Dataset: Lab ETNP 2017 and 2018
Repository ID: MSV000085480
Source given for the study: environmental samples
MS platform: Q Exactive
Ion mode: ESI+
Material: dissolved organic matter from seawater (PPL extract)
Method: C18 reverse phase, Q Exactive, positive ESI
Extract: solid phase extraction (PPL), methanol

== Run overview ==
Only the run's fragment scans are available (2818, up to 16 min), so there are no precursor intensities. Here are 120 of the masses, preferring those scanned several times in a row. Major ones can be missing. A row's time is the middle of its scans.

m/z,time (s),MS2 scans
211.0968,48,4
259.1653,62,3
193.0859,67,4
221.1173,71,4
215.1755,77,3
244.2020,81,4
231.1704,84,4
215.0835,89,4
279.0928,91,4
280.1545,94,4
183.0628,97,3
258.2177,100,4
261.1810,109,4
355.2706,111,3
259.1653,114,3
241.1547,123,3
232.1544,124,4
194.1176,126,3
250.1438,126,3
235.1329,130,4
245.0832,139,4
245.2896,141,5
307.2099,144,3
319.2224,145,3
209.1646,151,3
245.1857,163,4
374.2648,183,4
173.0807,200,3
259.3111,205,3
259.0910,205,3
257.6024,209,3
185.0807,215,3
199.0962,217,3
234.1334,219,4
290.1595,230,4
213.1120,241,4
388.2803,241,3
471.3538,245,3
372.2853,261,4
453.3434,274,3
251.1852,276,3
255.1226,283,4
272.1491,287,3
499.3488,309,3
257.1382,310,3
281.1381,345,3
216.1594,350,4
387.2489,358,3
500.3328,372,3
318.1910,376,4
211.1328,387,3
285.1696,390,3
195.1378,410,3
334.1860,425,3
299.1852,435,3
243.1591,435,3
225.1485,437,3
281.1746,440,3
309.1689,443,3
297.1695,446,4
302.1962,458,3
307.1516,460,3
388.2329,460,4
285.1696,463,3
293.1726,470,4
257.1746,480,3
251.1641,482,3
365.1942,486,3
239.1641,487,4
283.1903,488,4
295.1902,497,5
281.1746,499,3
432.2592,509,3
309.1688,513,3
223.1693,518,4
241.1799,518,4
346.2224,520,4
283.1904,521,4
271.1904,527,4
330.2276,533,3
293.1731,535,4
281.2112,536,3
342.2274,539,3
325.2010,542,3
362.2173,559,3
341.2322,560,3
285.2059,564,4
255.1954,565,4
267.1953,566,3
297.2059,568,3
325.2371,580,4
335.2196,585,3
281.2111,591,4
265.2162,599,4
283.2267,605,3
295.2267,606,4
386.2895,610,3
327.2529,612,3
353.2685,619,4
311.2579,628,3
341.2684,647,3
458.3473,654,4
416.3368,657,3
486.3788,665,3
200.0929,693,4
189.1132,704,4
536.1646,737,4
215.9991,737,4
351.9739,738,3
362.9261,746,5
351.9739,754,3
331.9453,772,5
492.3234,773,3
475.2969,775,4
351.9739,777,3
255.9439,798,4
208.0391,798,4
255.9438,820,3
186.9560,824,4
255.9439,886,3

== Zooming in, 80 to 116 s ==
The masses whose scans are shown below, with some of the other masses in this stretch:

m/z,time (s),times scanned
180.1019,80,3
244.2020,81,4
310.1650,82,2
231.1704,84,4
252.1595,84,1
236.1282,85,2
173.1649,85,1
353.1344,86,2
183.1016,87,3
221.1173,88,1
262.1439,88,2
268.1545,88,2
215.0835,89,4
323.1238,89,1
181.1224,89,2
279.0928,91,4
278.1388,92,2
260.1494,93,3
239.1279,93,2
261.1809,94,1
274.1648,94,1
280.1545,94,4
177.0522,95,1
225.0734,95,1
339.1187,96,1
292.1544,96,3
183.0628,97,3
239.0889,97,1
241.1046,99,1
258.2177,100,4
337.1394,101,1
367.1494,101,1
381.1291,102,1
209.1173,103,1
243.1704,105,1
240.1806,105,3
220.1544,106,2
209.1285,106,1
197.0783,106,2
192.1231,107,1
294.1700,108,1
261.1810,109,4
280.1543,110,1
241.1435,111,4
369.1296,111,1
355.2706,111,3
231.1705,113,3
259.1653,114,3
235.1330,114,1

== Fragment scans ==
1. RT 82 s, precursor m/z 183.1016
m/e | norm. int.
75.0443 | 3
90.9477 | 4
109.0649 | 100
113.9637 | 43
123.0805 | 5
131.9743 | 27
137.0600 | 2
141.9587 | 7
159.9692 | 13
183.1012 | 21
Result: Ion formula C10H15O3+; adduct and structure open. Confidence 1.00.

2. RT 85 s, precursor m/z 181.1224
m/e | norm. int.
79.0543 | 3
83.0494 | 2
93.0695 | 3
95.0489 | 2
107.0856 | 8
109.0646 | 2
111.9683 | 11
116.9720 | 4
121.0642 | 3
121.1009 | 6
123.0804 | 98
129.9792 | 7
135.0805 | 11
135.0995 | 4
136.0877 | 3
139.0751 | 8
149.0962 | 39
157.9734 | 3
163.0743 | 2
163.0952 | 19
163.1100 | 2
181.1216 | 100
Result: Ion formula C11H17O2+; adduct and structure open. Confidence 1.00.

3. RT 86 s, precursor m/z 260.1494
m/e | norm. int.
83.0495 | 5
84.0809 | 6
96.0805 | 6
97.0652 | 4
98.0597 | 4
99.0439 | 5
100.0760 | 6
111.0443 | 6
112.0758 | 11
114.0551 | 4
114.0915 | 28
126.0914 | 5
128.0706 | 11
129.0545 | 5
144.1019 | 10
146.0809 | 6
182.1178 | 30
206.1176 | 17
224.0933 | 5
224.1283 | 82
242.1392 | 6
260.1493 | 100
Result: Ion formula C12H22NO5+; adduct and structure open. Confidence 1.00.

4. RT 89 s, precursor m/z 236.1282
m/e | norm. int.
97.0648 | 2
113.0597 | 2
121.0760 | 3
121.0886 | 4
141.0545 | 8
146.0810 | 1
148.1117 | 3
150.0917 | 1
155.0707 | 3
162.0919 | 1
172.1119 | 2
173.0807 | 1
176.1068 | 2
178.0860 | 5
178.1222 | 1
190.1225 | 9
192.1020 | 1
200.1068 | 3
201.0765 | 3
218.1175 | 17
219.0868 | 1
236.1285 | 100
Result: Ion C13H18NO3+, likely [M+H]+ of C13H17NO3; structure open. Confidence 0.83.
Candidates for C13H17NO3 [M+H]+, with the chance of each: Virosine B, O=C1C=C2CC3C(O)CC2(O1)C1CCCCN31 8%; O=C1C=C2CC(O)C3CC2(O1)C1CCCCN31 5%; O=C1C=C2C(O)CC3CC2(O1)C1CCCCN31 3%; not listed 84%

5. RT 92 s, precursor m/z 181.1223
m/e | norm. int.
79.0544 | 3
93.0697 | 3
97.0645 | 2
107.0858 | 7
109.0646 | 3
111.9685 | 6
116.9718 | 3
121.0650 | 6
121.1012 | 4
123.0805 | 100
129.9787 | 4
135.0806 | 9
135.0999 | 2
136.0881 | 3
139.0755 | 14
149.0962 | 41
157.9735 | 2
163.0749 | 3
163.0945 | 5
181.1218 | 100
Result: Ion formula C11H17O2+; adduct and structure open. Confidence 1.00.

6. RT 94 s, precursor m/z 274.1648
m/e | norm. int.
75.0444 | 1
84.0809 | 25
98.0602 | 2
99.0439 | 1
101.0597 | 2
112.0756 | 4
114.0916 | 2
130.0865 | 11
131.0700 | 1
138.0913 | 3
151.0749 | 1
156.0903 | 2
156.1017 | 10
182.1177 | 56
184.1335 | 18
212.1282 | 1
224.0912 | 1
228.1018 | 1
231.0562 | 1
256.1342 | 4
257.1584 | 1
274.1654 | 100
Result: Ion C13H24NO5+, likely [M+H]+ of C13H23NO5; structure open. Confidence 0.80.

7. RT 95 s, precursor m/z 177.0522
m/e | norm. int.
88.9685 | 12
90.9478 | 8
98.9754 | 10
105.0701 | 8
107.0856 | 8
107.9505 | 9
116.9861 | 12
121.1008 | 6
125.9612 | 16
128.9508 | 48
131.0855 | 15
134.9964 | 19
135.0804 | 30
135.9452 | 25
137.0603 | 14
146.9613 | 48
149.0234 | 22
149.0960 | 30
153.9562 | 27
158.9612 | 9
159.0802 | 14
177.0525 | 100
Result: Small ions: 105.0701 C8H9+. No confident formula. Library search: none.

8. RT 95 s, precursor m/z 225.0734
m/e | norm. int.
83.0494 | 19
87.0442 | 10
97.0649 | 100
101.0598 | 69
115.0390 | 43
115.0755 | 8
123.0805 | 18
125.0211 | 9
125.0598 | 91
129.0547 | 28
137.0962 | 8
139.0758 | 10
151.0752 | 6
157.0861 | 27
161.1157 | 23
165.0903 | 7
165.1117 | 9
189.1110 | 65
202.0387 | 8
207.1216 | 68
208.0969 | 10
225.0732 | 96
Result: Tentative composition C9H14NaO5+. Another ion of the same compound would help confirm this. Confidence 0.85.

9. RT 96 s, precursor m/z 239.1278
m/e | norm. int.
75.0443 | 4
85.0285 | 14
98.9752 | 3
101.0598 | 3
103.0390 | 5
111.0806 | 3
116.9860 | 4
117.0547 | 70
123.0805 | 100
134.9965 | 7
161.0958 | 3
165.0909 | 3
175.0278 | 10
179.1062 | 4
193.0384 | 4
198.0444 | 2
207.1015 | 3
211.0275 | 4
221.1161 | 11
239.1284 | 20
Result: Fragments: 117.0547 C5H9O3+, 103.0390 C4H7O3+, 85.0285 C4H5O2+. Ion C13H19O4+, likely [M+H]+ of C13H18O4; structure open. Confidence 0.81.

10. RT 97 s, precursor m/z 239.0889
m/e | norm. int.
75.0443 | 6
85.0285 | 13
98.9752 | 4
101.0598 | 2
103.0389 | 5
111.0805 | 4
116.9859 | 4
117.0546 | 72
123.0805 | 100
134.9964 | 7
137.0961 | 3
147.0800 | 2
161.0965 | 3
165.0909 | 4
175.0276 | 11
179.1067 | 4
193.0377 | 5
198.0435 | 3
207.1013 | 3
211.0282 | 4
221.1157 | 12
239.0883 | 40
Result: Tentative composition C10H16NaO5+. The call may need more than this one scan. Confidence 0.66.

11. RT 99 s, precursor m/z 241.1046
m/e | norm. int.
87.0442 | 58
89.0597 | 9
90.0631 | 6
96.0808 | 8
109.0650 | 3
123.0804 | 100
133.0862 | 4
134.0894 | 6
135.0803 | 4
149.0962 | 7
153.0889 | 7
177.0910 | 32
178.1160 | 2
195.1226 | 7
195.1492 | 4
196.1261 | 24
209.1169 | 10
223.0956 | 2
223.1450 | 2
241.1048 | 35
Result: Tentative composition C10H18NaO5+. The call may need more than this one scan. Confidence 0.58.

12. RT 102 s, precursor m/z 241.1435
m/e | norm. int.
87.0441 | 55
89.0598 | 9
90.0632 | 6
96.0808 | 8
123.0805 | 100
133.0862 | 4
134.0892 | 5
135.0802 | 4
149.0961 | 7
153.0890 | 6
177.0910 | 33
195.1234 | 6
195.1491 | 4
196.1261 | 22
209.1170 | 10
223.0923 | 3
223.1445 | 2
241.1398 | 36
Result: Precursor loses CH4O to 209.1170. Ion C13H21O4+, likely [M+H]+ of C13H20O4; structure open. Confidence 0.74.

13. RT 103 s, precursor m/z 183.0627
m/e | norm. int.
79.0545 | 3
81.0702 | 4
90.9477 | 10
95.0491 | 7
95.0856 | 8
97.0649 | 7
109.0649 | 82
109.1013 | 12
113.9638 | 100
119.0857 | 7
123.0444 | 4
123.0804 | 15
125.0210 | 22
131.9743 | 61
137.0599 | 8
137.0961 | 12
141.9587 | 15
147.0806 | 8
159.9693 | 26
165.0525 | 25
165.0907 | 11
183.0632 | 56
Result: Precursor loses H2O to 165.0525. Ion C7H12NaO4+, likely [M+Na]+ of C7H12O4; structure open. Much of the strong signal is not assigned to this ion.

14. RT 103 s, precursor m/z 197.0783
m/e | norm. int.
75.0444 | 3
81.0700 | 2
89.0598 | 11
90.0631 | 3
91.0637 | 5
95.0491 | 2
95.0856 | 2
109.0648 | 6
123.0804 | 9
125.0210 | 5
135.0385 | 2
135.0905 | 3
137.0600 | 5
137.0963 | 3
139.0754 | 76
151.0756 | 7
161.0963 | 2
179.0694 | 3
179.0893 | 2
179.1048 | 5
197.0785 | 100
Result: Ion C8H14NaO4+, likely [M+Na]+ of C8H14O4; structure open. Another ion of the same compound would help confirm this. Confidence 0.84.

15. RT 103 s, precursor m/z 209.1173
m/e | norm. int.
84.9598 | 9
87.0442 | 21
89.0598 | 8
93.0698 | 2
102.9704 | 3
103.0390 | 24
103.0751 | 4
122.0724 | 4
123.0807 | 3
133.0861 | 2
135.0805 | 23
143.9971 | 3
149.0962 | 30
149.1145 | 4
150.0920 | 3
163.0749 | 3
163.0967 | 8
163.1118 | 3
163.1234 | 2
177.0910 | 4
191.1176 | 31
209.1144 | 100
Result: Precursor loses CH4O to 177.0910, C2H4O2 to 149.0962. Small ions: 149.0962 C10H13O+, 135.0805 C9H11O+, 103.0390 C4H7O3+, 89.0598 C4H9O2+, 87.0442 C4H7O2+. Often a marker: 89.0598 (polyethylene glycol unit); isomers are possible. No confident formula. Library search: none.

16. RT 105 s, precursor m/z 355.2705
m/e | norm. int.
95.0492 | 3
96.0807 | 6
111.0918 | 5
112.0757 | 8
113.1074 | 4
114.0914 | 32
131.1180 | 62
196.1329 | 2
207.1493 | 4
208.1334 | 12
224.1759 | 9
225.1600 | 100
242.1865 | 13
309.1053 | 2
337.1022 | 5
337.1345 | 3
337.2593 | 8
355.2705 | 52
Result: Fragment formulas: 242.1865 C12H24N3O2+, 225.1600 C12H21N2O2+, 224.1759 C12H22N3O+, 208.1334 C12H18NO2+, 131.1180 C6H15N2O+, 114.0914 C6H12NO+. Ion C18H35N4O3+, likely [M+H]+ of C18H34N4O3; structure open. Confidence 0.88.

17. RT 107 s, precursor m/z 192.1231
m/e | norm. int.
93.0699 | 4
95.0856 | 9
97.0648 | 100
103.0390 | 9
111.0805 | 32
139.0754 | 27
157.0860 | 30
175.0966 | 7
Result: Elutes with scan 14, and together they fit one molecule, C8H14O4, as [M+Na]+ there and [M+NH4]+ here. The ion is then C8H18NO4+.

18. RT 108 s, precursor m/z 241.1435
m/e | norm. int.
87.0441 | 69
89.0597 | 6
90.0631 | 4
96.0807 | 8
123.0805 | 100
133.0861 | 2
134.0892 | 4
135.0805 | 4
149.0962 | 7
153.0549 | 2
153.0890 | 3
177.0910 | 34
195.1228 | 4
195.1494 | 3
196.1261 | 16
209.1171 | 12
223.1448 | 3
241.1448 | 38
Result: Ion C13H21O4+, likely [M+H]+ of C13H20O4; structure open. Confidence 0.75.

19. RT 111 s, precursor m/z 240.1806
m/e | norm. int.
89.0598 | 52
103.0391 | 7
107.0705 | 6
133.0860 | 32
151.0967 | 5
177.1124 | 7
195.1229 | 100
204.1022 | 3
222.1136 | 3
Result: Fragments: 195.1229 C8H19O5+, 177.1124 C8H17O4+, 151.0967 C6H15O4+, 107.0705 C4H11O3+, 103.0391 C4H7O3+, 89.0598 C4H9O2+. Ion C10H26NO5+, likely [M+NH4]+ of C10H22O5; structure open. Confidence 0.94.
Candidates for C10H22O5 [M+NH4]+, with the chance of each: 3,6,9,12-Tetraoxatetradecan-1-ol, CCOCCOCCOCCOCCO 43%; not listed 57%

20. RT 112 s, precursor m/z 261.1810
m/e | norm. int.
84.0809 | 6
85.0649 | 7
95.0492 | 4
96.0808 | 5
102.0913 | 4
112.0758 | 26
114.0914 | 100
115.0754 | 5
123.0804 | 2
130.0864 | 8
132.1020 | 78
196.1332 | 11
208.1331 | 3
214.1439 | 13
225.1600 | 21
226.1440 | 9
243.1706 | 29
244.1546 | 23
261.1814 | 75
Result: Assigned ions: 243.1706 C12H23N2O3+, 132.1020 C6H14NO2+, 114.0914 C6H12NO+. Ion C12H25N2O4+, likely [M+H]+ of C12H24N2O4; structure open. Confidence 0.96.

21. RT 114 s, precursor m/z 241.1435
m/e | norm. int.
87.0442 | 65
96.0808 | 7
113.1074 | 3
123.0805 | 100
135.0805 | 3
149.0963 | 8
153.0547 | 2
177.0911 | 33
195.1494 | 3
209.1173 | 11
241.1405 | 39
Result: Ion C13H21O4+, likely [M+H]+ of C13H20O4; structure open. Confidence 0.75.

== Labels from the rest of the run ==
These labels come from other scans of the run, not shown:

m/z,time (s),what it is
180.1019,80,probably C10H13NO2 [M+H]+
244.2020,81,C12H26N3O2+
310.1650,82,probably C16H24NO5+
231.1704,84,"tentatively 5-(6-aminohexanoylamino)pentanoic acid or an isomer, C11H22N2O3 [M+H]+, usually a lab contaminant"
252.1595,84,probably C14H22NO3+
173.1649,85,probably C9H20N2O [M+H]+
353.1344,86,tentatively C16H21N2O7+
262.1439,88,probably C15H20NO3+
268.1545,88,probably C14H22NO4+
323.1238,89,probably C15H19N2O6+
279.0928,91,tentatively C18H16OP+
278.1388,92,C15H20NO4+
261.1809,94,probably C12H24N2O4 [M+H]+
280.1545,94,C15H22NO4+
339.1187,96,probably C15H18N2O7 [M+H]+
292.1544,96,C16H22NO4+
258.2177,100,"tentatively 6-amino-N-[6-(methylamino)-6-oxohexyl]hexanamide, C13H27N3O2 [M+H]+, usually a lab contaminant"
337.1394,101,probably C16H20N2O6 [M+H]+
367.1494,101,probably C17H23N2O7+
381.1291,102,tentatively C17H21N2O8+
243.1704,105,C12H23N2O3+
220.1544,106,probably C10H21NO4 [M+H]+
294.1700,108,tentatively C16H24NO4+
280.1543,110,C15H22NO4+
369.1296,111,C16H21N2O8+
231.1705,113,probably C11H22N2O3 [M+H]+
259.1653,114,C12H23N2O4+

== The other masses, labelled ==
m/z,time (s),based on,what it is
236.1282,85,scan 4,probably C13H17NO3 [M+H]+
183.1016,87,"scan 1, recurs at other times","C10H15O3+ (perhaps background, or a peak's tail)"
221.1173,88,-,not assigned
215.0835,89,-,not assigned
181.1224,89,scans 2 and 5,C11H17O2+
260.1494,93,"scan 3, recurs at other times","C12H22NO5+ (perhaps background, or a peak's tail)"
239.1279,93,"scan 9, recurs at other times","probably C13H18O4 [M+H]+ (perhaps background, or a peak's tail)"
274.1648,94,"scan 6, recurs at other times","probably C13H23NO5 [M+H]+ (perhaps background, or a peak's tail)"
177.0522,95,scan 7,not assigned
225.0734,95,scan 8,tentatively C9H14NaO5+
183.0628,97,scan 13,probably C7H12O4 [M+Na]+ (the spectrum may be mixed)
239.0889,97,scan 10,tentatively C10H16NaO5+
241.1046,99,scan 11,tentatively C10H18NaO5+
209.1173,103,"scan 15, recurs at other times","not assigned (perhaps background, or a peak's tail)"
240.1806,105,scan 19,probably C10H22O5 [M+NH4]+
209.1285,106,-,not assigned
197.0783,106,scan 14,probably C8H14O4 [M+Na]+
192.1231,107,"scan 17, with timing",probably [M+NH4]+ of the molecule that gives 197.0783 (C8H14O4)
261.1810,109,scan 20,probably C12H24N2O4 [M+H]+
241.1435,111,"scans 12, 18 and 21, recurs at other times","probably C13H20O4 [M+H]+ (perhaps background, or a peak's tail)"
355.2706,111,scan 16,probably C18H34N4O3 [M+H]+
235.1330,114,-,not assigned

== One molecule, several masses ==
- At 106 s, 2 masses probably come from one molecule, C8H14O4: 197.0783 [M+Na]+ and 192.1231 [M+NH4]+.